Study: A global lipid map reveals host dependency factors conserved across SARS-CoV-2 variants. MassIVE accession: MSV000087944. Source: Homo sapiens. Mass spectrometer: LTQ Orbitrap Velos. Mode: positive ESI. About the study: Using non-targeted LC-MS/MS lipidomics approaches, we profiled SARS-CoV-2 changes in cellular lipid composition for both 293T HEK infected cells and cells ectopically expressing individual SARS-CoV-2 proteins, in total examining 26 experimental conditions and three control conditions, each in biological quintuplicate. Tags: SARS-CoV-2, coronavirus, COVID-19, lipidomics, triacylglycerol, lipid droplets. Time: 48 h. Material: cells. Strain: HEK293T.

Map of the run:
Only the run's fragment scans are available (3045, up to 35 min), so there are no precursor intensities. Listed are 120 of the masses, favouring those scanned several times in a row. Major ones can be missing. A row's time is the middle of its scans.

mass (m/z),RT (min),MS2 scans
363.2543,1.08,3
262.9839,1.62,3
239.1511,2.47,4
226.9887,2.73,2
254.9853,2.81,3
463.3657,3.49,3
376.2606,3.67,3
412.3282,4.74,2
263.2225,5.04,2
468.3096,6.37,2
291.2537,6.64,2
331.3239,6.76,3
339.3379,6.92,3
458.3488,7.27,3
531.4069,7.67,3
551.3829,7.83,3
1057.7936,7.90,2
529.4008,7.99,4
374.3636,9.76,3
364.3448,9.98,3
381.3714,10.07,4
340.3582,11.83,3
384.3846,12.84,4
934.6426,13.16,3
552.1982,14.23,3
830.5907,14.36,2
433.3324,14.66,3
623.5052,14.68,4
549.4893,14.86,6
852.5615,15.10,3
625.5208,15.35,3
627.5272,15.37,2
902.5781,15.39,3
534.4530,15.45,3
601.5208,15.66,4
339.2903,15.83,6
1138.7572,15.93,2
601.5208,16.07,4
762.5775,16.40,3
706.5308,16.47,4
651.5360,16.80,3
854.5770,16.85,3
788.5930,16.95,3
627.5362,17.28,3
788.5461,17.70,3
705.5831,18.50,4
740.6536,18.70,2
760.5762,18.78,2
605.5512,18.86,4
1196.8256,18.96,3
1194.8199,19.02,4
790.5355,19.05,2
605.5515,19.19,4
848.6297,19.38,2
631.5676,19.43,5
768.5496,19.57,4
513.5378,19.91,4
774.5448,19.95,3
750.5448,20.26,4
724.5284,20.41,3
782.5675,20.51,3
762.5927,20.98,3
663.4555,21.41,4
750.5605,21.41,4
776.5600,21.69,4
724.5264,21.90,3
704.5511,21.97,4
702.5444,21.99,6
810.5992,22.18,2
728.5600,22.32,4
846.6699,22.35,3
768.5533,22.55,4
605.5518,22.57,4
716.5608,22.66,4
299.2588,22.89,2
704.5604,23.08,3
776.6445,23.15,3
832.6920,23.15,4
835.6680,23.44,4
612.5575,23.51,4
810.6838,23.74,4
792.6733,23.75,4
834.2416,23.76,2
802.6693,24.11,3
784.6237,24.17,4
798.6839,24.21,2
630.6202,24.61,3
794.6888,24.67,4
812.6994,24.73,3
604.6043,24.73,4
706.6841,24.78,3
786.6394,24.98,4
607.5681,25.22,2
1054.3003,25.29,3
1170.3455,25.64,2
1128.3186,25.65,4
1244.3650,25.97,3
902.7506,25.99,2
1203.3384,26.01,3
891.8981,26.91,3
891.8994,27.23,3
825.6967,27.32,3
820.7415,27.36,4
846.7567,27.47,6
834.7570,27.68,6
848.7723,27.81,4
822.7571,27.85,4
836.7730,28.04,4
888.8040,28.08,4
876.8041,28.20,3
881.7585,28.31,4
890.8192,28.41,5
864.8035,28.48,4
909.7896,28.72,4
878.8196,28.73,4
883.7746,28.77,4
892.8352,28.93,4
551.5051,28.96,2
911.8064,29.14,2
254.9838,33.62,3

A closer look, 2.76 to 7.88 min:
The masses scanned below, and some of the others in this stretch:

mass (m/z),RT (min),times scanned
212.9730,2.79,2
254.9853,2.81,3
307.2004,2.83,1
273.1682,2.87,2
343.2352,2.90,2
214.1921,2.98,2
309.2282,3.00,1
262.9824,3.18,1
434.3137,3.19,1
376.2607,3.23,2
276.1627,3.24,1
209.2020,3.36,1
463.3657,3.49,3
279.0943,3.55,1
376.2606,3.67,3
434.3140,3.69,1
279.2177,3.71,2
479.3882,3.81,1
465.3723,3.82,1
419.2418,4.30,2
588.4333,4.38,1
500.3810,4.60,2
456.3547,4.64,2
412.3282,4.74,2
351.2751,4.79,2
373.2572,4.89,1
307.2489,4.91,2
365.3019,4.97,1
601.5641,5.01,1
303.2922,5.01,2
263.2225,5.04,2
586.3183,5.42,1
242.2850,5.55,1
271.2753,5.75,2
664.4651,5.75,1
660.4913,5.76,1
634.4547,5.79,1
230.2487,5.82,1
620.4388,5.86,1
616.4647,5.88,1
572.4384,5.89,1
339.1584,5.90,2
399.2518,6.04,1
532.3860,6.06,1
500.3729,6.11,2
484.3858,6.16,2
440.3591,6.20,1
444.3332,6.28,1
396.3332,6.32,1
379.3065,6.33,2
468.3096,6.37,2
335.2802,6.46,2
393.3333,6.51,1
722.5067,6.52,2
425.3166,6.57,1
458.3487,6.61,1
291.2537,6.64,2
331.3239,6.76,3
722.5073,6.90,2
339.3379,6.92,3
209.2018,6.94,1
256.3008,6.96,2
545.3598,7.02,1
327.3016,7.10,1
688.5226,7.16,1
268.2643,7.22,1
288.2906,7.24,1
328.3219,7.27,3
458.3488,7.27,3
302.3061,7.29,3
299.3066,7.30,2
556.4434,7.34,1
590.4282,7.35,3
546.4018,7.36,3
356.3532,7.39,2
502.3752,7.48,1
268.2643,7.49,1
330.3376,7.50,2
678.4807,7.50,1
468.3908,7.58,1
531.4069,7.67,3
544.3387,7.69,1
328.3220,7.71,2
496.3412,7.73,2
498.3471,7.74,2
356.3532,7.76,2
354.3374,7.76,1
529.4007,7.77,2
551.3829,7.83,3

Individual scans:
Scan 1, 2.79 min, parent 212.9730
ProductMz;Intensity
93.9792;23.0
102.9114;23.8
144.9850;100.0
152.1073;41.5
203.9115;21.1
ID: Likely inorganic or metal-containing ion.

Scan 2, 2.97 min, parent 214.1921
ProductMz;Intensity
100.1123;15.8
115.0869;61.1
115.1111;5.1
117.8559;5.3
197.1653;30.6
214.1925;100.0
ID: C11H24N3O+ fits the precursor's mass; [M+H]+ of C11H23N3O. Structure not assigned.

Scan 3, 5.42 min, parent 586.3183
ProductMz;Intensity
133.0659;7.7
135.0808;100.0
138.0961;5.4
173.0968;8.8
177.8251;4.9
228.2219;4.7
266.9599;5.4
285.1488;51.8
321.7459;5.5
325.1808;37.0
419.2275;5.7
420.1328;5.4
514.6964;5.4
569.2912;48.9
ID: Fragment formulas: 569.2912 C36H41O6+, 285.1488 C18H21O3+, 135.0808 C9H11O+. Composition C36H44NO6+; not identified further. Class: Benzene and substituted derivatives.

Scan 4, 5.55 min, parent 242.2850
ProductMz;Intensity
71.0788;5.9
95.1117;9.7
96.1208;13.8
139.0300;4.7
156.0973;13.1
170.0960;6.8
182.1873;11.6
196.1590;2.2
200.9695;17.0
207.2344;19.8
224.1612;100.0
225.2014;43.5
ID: Tentative composition C16H36N+. Some main peaks are unassigned, so the spectrum may be mixed.

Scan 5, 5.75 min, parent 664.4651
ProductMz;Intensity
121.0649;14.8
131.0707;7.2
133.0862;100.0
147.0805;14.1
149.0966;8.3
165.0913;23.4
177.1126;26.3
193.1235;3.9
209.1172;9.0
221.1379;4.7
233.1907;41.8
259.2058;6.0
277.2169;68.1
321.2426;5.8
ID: Ion C34H66NO11+, likely [M+NH4]+ of C34H62O11; structure open. Class: Benzene and substituted derivatives.
Chance of each structure for C34H62O11 [M+NH4]+: Oxtoxynol-10, CC(C)(C)CC(C)(C)c1ccc(OCCOCCOCCOCCOCCOCCOCCOCCOCCOCCO)cc1 47%; CCCCCCCCc1ccc(OCCOCCOCCOCCOCCOCCOCCOCCOCCOCCO)cc1 9%; CCCCCC(C)(C)c1ccc(OCCOCCOCCOCCOCCOCCOCCOCCOCCOCCO)cc1 3%; not listed 41%

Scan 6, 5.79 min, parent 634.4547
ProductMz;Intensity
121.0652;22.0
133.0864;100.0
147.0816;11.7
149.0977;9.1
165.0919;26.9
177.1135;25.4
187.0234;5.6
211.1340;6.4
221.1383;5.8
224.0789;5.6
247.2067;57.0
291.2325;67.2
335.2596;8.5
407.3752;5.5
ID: Nonoxynol-9, CCCCCCCCCc1ccc(OCCOCCOCCOCCOCCOCCOCCOCCOCCO)cc1 or a close isomer (C33H60O10, [M+NH4]+). Class: Phenol ethers.
Chance of each structure for C33H60O10 [M+NH4]+: Nonoxynol-9, CCCCCCCCCc1ccc(OCCOCCOCCOCCOCCOCCOCCOCCOCCO)cc1 37%; CCC(C)CC(C)(CC)c1ccc(OCCOCCOCCOCCOCCOCCOCCOCCOCCO)cc1 6%; CCC(C)CCC(CC)c1ccc(OCCOCCOCCOCCOCCOCCOCCOCCOCCO)cc1 5%; CCCCCCC(C)(C)c1ccc(OCCOCCOCCOCCOCCOCCOCCOCCOCCO)cc1 4%; not listed 48%

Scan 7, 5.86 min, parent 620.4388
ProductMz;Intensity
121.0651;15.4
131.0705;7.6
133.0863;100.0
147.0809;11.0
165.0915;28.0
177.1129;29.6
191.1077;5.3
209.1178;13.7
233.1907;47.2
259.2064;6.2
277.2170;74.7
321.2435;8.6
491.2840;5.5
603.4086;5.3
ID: Ion C32H62NO10+, likely [M+NH4]+ of C32H58O10; structure open.
Chance of each structure for C32H58O10 [M+NH4]+: Igepal CA, CC(C)(C)CC(C)(C)c1ccc(OCCOCCOCCOCCOCCOCCOCCOCCOCCO)cc1 44%; CCCCCCCCc1ccc(OCCOCCOCCOCCOCCOCCOCCOCCOCCO)cc1 14%; not listed 42%

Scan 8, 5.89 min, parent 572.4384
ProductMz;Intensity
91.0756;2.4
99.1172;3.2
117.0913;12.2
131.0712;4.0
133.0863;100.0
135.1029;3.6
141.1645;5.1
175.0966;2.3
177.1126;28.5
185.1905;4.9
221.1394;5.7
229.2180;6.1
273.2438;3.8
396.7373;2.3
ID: Ion C28H62NO10+, likely [M+NH4]+ of C28H58O10; structure open. Class: Organooxygen compounds.
Chance of each structure for C28H58O10 [M+NH4]+: CCCCCCCCCCOCCOCCOCCOCCOCCOCCOCCOCCOCCO 50%; CC(C)CCCCCCCOCCOCCOCCOCCOCCOCCOCCOCCOCCO 5%; not listed 45%

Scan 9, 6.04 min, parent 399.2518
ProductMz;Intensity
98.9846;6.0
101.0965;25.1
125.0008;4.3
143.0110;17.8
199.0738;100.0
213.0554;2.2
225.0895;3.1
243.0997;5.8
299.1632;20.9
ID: [M+H]+ of C18H39O7P. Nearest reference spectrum Tri(butoxyethyl)phosphate, CCCCOCCOP(=O)(OCCOCCCC)OCCOCCCC; the fit is partial, so an isomer is as likely.

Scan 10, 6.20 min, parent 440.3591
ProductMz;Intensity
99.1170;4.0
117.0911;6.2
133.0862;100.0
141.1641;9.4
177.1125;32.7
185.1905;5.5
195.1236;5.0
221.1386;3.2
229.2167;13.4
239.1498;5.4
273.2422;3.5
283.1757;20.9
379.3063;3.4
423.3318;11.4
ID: Ion C22H50NO7+, likely [M+NH4]+ of C22H46O7; structure open. Class: Organooxygen compounds.
Chance of each structure for C22H46O7 [M+NH4]+: CCCCCCCCCCOCCOCCOCCOCCOCCOCCO 48%; CC(C)CCCCCCCOCCOCCOCCOCCOCCOCCO 5%; not listed 47%

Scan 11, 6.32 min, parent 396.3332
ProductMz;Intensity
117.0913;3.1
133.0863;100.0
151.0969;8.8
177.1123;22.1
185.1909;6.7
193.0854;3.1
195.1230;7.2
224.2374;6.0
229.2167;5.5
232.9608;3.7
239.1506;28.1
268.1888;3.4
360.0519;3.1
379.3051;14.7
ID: Assigned product ions: 379.3051 C20H43O6+, 239.1506 C10H23O6+, 195.1230 C8H19O5+, 177.1123 C8H17O4+, 151.0969 C6H15O4+, 133.0863 C6H13O3+. Ion C20H46NO6+, likely [M+NH4]+ of C20H42O6; structure open. Class: Organooxygen compounds.
Chance of each structure for C20H42O6 [M+NH4]+: 2-[2-[2-[2-(2-decoxyethoxy)ethoxy]ethoxy]ethoxy]ethanol, CCCCCCCCCCOCCOCCOCCOCCOCCO 46%; CCCCCC(C)CCCOCCOCCOCCOCCOCCO 5%; CCCCCCC(C)CCOCCOCCOCCOCCOCCO 5%; CC(C)CCCCCCCOCCOCCOCCOCCOCCO 4%; CCCCCCCC(C)COCCOCCOCCOCCOCCO 3%; not listed 37%

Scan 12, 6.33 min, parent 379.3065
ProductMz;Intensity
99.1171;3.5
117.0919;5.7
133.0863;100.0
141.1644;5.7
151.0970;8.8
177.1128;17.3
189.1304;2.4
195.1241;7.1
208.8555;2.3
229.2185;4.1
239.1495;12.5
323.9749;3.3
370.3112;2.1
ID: Comes out with scan 11, and the two masses fit one molecule, C20H42O6, as [M+NH4]+ there and [M+H]+ here. Fragment formulas: 177.1128 C8H17O4+, 133.0863 C6H13O3+. Tentatively 2-[2-[2-[2-(2-decoxyethoxy)ethoxy]ethoxy]ethoxy]ethanol, CCCCCCCCCCOCCOCCOCCOCCOCCO or a related isomer (C20H42O6, [M+H]+). Class: Organooxygen compounds.

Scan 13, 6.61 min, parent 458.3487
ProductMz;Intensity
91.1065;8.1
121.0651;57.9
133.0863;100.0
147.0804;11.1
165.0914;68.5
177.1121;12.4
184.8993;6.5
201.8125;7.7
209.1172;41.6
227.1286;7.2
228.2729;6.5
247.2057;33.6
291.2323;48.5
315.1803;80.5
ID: Ion C25H48NO6+, likely [M+NH4]+ of C25H44O6; structure open.
Chance of each structure for C25H44O6 [M+NH4]+: CCCCCCC(C)(C)c1ccc(OCCOCCOCCOCCOCCO)cc1 43%; CCCCCCCCCc1ccc(OCCOCCOCCOCCOCCO)cc1 11%; CCCCCC(C)(CC)c1ccc(OCCOCCOCCOCCOCCO)cc1 4%; CCC(C)CCC(CC)c1ccc(OCCOCCOCCOCCOCCO)cc1 4%; not listed 38%

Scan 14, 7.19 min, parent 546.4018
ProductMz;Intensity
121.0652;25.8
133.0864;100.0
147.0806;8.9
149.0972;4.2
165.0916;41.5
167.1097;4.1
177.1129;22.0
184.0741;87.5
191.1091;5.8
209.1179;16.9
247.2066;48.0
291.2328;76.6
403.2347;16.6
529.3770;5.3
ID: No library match. Formula: undetermined. Fragments with one fitting formula: 165.0916 C10H13O2+, 133.0864 C6H13O3+, 121.0652 C8H9O+. Possible markers: 133.0864 (polyethylene glycol unit).

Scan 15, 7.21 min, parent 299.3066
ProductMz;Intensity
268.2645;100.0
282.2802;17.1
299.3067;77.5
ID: Ion C18H39N2O+, likely [M+H]+ of C18H38N2O; structure open.
Chance of each structure for C18H38N2O [M+H]+: N-[3-(methylamino)propyl]tetradecanamide, CCCCCCCCCCCCCC(=O)NCCCNC 39%; not listed 61%

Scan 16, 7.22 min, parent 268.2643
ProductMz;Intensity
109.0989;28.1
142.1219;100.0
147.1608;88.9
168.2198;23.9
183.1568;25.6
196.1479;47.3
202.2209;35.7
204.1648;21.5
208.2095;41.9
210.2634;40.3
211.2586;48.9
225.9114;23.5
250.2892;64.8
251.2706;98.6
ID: Tentative composition C17H34NO+. A better scan would help confirm this. Some main peaks are unassigned, so the spectrum may be mixed.

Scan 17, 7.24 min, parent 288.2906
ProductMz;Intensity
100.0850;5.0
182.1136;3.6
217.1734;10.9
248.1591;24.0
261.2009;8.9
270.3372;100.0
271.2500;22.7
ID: Tentative composition C17H38NO2+. Some main peaks are unassigned, so the spectrum may be mixed.

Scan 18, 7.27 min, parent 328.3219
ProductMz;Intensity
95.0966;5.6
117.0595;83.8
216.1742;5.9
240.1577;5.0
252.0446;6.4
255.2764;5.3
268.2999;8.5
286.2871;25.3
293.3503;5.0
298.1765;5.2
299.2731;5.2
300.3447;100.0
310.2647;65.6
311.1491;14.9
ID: Tentative composition C20H42NO2+. Some main peaks are unassigned, so the spectrum may be mixed.

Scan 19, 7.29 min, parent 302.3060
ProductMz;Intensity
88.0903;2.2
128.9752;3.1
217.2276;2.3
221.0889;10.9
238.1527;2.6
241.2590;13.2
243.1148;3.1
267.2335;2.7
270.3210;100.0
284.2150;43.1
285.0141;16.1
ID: Tentative composition C18H40NO2+. Some main peaks are unassigned, so the spectrum may be mixed.

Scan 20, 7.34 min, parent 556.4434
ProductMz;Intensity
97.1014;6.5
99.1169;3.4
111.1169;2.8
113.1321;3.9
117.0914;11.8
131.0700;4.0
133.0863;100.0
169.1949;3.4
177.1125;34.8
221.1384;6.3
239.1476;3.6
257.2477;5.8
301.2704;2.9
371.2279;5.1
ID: Fragment formulas: 257.2477 C16H33O2+, 221.1384 C10H21O5+, 177.1125 C8H17O4+, 133.0863 C6H13O3+, 117.0914 C6H13O2+, 97.1014 C7H13+. Tentatively Octaethylene glycol monododecyl ether, CCCCCCCCCCCCOCCOCCOCCOCCOCCOCCOCCOCCO or a related isomer (C28H58O9, [M+NH4]+). Class: Organooxygen compounds.

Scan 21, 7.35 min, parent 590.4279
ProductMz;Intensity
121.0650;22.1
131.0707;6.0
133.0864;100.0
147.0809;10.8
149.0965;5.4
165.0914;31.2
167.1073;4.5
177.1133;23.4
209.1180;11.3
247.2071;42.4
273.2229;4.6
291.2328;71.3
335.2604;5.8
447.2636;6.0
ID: Assigned ions: 291.2328 C19H31O2+, 247.2071 C17H27O+. Tentatively CCCCCCCCCc1ccc(OCCOCCOCCOCCOCCOCCOCCOCCO)cc1 or a related isomer (C31H56O9, [M+NH4]+).
Chance of each structure for C31H56O9 [M+NH4]+: CCCCCCCCCc1ccc(OCCOCCOCCOCCOCCOCCOCCOCCO)cc1 29%; CCC(C)CCC(CC)c1ccc(OCCOCCOCCOCCOCCOCCOCCOCCO)cc1 4%; CCCCCCC(C)(C)c1ccc(OCCOCCOCCOCCOCCOCCOCCOCCO)cc1 4%; CCCCC(CCCC)c1ccc(OCCOCCOCCOCCOCCOCCOCCOCCO)cc1 3%; not listed 60%

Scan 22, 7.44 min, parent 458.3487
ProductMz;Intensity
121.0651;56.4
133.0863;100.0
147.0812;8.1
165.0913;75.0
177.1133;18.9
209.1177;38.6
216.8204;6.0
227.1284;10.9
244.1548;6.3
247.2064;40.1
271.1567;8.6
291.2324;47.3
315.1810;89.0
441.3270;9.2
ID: Ion C25H48NO6+, likely [M+NH4]+ of C25H44O6; structure open. Class: Benzene and substituted derivatives.
Chance of each structure for C25H44O6 [M+NH4]+: CCCCCCC(C)(C)c1ccc(OCCOCCOCCOCCOCCO)cc1 43%; CCCCCCCCCc1ccc(OCCOCCOCCOCCOCCO)cc1 11%; CCCCCC(C)(CC)c1ccc(OCCOCCOCCOCCOCCO)cc1 4%; CCC(C)CCC(CC)c1ccc(OCCOCCOCCOCCOCCO)cc1 4%; not listed 38%

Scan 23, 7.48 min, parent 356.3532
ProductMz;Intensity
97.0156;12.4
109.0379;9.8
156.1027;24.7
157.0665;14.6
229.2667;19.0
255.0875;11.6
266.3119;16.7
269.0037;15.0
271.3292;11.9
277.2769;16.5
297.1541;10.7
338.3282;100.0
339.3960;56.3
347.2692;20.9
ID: Tentative composition C22H46NO2+. Some main peaks are unassigned, so the spectrum may be mixed.

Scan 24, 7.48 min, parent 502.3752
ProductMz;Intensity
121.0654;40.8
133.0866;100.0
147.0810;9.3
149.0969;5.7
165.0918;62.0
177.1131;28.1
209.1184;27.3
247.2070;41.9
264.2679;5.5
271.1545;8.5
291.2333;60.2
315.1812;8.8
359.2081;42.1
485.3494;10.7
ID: Fragments: 359.2081 C18H31O7+, 247.2070 C17H27O+, 165.0918 C10H13O2+, 121.0654 C8H9O+. Composition C27H52NO7+; not identified further. Class: Benzene and substituted derivatives.

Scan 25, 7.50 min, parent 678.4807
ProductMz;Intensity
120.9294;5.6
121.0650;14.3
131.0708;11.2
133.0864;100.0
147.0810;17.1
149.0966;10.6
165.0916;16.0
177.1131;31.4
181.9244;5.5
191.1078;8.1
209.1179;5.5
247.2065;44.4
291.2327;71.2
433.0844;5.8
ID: Tentatively CCCCCCCCCc1ccc(OCCOCCOCCOCCOCCOCCOCCOCCOCCOCCO)cc1 or a related isomer (C35H64O11, [M+NH4]+). Class: Phenol ethers.
Chance of each structure for C35H64O11 [M+NH4]+: CCCCCCCCCc1ccc(OCCOCCOCCOCCOCCOCCOCCOCCOCCOCCO)cc1 34%; CC(C)CC(C)CC(C)c1ccc(OCCOCCOCCOCCOCCOCCOCCOCCOCCOCCO)cc1 6%; CCC(C)CCC(CC)c1ccc(OCCOCCOCCOCCOCCOCCOCCOCCOCCOCCO)cc1 6%; CCCCCCC(C)(C)c1ccc(OCCOCCOCCOCCOCCOCCOCCOCCOCCOCCO)cc1 4%; CC(C)CCCCCCc1ccc(OCCOCCOCCOCCOCCOCCOCCOCCOCCOCCO)cc1 3%; not listed 47%

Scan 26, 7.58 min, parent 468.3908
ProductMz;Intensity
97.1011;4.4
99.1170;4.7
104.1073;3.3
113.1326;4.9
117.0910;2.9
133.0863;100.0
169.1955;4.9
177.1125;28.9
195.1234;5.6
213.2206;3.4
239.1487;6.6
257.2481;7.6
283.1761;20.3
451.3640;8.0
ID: Ion C24H54NO7+, likely [M+NH4]+ of C24H50O7; structure open. Class: Organooxygen compounds.
Chance of each structure for C24H50O7 [M+NH4]+: Hexaethylene glycol monododecyl ether, CCCCCCCCCCCCOCCOCCOCCOCCOCCOCCO 55%; not listed 45%

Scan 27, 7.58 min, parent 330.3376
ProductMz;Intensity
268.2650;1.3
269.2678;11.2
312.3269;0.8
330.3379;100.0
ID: Composition C20H44NO2+; not identified further. A better scan would help confirm this.

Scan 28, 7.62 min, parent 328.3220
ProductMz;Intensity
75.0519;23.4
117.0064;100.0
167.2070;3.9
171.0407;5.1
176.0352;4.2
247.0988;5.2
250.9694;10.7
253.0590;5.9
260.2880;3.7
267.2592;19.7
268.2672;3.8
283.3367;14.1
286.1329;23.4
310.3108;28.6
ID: Tentative composition C20H42NO2+. Some main peaks are unassigned, so the spectrum may be mixed.

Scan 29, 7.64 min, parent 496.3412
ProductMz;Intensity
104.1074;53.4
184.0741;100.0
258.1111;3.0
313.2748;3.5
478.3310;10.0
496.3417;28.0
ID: [M+H]+ of LPC 16:0, C24H50NO7P (rule-based lipid annotation).

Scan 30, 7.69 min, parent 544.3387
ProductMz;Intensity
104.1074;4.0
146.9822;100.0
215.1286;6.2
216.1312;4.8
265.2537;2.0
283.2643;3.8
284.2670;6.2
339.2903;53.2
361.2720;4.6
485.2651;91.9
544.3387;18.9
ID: Ion C26H52NNaO7P+, likely [M+Na]+ of C26H52NO7P; structure open. Class: Glycerophospholipids.

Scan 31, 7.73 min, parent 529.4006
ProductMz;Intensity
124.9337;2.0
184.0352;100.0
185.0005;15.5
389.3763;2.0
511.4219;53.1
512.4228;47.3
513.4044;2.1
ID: Tentative composition C32H53N2O4+. A better scan would help confirm this. Some main peaks are unassigned, so the spectrum may be mixed.

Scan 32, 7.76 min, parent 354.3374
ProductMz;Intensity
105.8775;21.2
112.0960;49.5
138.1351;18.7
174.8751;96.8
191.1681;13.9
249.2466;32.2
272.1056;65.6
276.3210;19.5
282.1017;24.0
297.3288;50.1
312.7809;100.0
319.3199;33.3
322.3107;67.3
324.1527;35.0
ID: Tentative composition C22H44NO2+. Some main peaks are unassigned, so the spectrum may be mixed.

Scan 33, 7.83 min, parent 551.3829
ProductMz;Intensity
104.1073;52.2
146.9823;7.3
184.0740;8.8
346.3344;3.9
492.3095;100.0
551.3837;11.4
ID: Tentative composition C32H52N2NaO4+. Another ion of the same compound would help confirm this.

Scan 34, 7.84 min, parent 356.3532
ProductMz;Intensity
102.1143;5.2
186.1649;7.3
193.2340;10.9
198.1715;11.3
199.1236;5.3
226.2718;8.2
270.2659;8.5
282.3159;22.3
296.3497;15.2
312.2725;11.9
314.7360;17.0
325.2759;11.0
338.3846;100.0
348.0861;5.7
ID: Ion C22H46NO2+, likely [M+H]+ of C22H45NO2; structure open. Some main peaks are unassigned, so the spectrum may be mixed.

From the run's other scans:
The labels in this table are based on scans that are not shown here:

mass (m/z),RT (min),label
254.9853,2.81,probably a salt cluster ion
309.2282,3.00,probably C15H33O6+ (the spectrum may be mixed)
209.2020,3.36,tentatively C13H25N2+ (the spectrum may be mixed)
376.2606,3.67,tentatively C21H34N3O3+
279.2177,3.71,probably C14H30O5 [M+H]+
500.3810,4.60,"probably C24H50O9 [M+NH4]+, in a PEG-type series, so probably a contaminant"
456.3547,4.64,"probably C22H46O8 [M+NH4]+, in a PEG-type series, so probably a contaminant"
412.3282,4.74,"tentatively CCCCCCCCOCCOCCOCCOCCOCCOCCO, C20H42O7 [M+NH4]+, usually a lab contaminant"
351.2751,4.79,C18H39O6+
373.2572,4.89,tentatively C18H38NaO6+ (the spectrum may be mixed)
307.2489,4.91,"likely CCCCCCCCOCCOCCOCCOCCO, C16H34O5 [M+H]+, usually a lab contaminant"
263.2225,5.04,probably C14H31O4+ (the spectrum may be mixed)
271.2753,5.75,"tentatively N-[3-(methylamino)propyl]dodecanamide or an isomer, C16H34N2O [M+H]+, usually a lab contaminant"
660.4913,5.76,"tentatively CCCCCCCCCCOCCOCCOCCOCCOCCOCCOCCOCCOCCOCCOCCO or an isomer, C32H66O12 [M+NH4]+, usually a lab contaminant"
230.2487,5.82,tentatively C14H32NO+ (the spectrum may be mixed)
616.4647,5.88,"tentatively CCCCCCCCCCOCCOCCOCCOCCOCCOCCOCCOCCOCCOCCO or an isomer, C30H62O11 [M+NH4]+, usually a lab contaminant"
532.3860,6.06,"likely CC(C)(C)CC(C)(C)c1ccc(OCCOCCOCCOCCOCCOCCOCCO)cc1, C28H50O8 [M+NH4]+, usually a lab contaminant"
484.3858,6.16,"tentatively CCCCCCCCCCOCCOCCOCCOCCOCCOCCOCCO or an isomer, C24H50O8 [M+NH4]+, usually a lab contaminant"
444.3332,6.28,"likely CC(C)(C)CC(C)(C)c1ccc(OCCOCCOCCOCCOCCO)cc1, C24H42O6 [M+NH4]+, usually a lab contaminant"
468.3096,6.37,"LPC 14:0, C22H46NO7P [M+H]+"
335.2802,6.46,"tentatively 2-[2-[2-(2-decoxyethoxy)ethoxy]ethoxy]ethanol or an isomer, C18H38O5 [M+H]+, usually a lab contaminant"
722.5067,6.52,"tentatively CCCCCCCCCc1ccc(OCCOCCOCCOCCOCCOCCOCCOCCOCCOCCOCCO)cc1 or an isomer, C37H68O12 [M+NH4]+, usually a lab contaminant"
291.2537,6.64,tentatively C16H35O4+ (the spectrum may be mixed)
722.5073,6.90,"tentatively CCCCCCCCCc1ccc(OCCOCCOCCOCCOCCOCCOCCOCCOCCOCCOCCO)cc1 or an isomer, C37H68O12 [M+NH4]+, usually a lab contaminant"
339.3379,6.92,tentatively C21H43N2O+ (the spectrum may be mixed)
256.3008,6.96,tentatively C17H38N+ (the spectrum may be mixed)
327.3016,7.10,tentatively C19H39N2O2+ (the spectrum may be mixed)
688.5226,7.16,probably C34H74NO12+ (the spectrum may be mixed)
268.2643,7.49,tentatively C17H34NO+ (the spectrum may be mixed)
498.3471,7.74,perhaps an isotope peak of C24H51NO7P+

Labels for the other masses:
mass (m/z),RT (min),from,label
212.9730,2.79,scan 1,probably an inorganic or metal-containing ion
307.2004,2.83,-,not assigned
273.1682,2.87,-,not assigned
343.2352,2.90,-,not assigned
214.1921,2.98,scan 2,probably C11H23N3O [M+H]+
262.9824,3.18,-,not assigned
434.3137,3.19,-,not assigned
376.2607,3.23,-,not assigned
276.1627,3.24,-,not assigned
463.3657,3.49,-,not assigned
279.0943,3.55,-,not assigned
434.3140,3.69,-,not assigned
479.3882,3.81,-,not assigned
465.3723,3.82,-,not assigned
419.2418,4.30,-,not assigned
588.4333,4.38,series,"probably an ethoxylated polymer, one of a series with steps of C2H4O"
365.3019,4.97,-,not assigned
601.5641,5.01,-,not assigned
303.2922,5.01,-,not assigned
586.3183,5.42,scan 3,C36H44NO6+
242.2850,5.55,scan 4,tentatively C16H36N+ (the spectrum may be mixed)
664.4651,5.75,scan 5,"probably C34H62O11 [M+NH4]+, in a PEG-type series, so probably a contaminant"
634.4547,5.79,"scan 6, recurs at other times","Nonoxynol-9 or an isomer, C33H60O10 [M+NH4]+, usually a lab contaminant (perhaps background, or a peak's tail)"
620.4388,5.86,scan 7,"probably C32H58O10 [M+NH4]+, in a PEG-type series, so probably a contaminant"
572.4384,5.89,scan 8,probably C28H58O10 [M+NH4]+
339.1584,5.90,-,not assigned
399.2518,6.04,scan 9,"tentatively Tri(butoxyethyl)phosphate or an isomer, C18H39O7P [M+H]+, usually a lab contaminant"
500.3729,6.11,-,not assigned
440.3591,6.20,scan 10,probably C22H46O7 [M+NH4]+
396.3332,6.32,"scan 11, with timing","probably [M+NH4]+ of the molecule that gives 379.3065 (C20H42O6), usually a lab contaminant"
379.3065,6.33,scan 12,"tentatively 2-[2-[2-[2-(2-decoxyethoxy)ethoxy]ethoxy]ethoxy]ethanol or an isomer, C20H42O6 [M+H]+, usually a lab contaminant"
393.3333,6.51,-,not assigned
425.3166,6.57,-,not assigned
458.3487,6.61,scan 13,probably C25H44O6 [M+NH4]+
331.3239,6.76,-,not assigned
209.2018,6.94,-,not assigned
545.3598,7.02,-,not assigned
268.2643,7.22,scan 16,tentatively C17H34NO+ (the spectrum may be mixed)
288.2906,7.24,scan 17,tentatively C17H38NO2+ (the spectrum may be mixed)
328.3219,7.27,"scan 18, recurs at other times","tentatively C20H42NO2+ (the spectrum may be mixed) (perhaps background, or a peak's tail)"
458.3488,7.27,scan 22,probably C25H44O6 [M+NH4]+
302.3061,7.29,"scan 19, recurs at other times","tentatively C18H40NO2+ (the spectrum may be mixed) (perhaps background, or a peak's tail)"
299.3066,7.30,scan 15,probably C18H38N2O [M+H]+
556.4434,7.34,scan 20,"tentatively Octaethylene glycol monododecyl ether or an isomer, C28H58O9 [M+NH4]+, usually a lab contaminant"
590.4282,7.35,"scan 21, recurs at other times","tentatively CCCCCCCCCc1ccc(OCCOCCOCCOCCOCCOCCOCCOCCO)cc1 or an isomer, C31H56O9 [M+NH4]+, usually a lab contaminant (perhaps background, or a peak's tail)"
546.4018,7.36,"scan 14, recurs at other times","not assigned (perhaps background, or a peak's tail)"
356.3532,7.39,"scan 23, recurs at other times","tentatively C22H46NO2+ (the spectrum may be mixed) (perhaps background, or a peak's tail)"
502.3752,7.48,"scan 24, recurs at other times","C27H52NO7+ (perhaps background, or a peak's tail)"
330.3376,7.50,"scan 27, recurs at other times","probably C20H44NO2+ (perhaps background, or a peak's tail)"
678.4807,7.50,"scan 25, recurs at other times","tentatively CCCCCCCCCc1ccc(OCCOCCOCCOCCOCCOCCOCCOCCOCCOCCO)cc1 or an isomer, C35H64O11 [M+NH4]+, usually a lab contaminant (perhaps background, or a peak's tail)"
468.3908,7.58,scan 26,probably C24H50O7 [M+NH4]+
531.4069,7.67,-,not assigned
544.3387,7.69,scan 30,probably C26H52NO7P [M+Na]+
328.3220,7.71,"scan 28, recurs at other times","tentatively C20H42NO2+ (the spectrum may be mixed) (perhaps background, or a peak's tail)"
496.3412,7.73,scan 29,"LPC 16:0, C24H50NO7P [M+H]+"
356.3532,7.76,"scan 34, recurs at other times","probably C22H45NO2 [M+H]+ (the spectrum may be mixed) (perhaps background, or a peak's tail)"
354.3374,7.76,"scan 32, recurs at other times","tentatively C22H44NO2+ (the spectrum may be mixed) (perhaps background, or a peak's tail)"
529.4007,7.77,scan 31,tentatively C32H53N2O4+ (the spectrum may be mixed)
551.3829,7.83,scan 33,tentatively C32H52N2NaO4+

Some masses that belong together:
- At 6.33 min, 2 masses probably come from one molecule, tentatively 2-[2-[2-[2-(2-decoxyethoxy)ethoxy]ethoxy]ethoxy]ethanol or an isomer (C20H42O6), usually a lab contaminant: 379.3065 [M+H]+ and 396.3332 [M+NH4]+.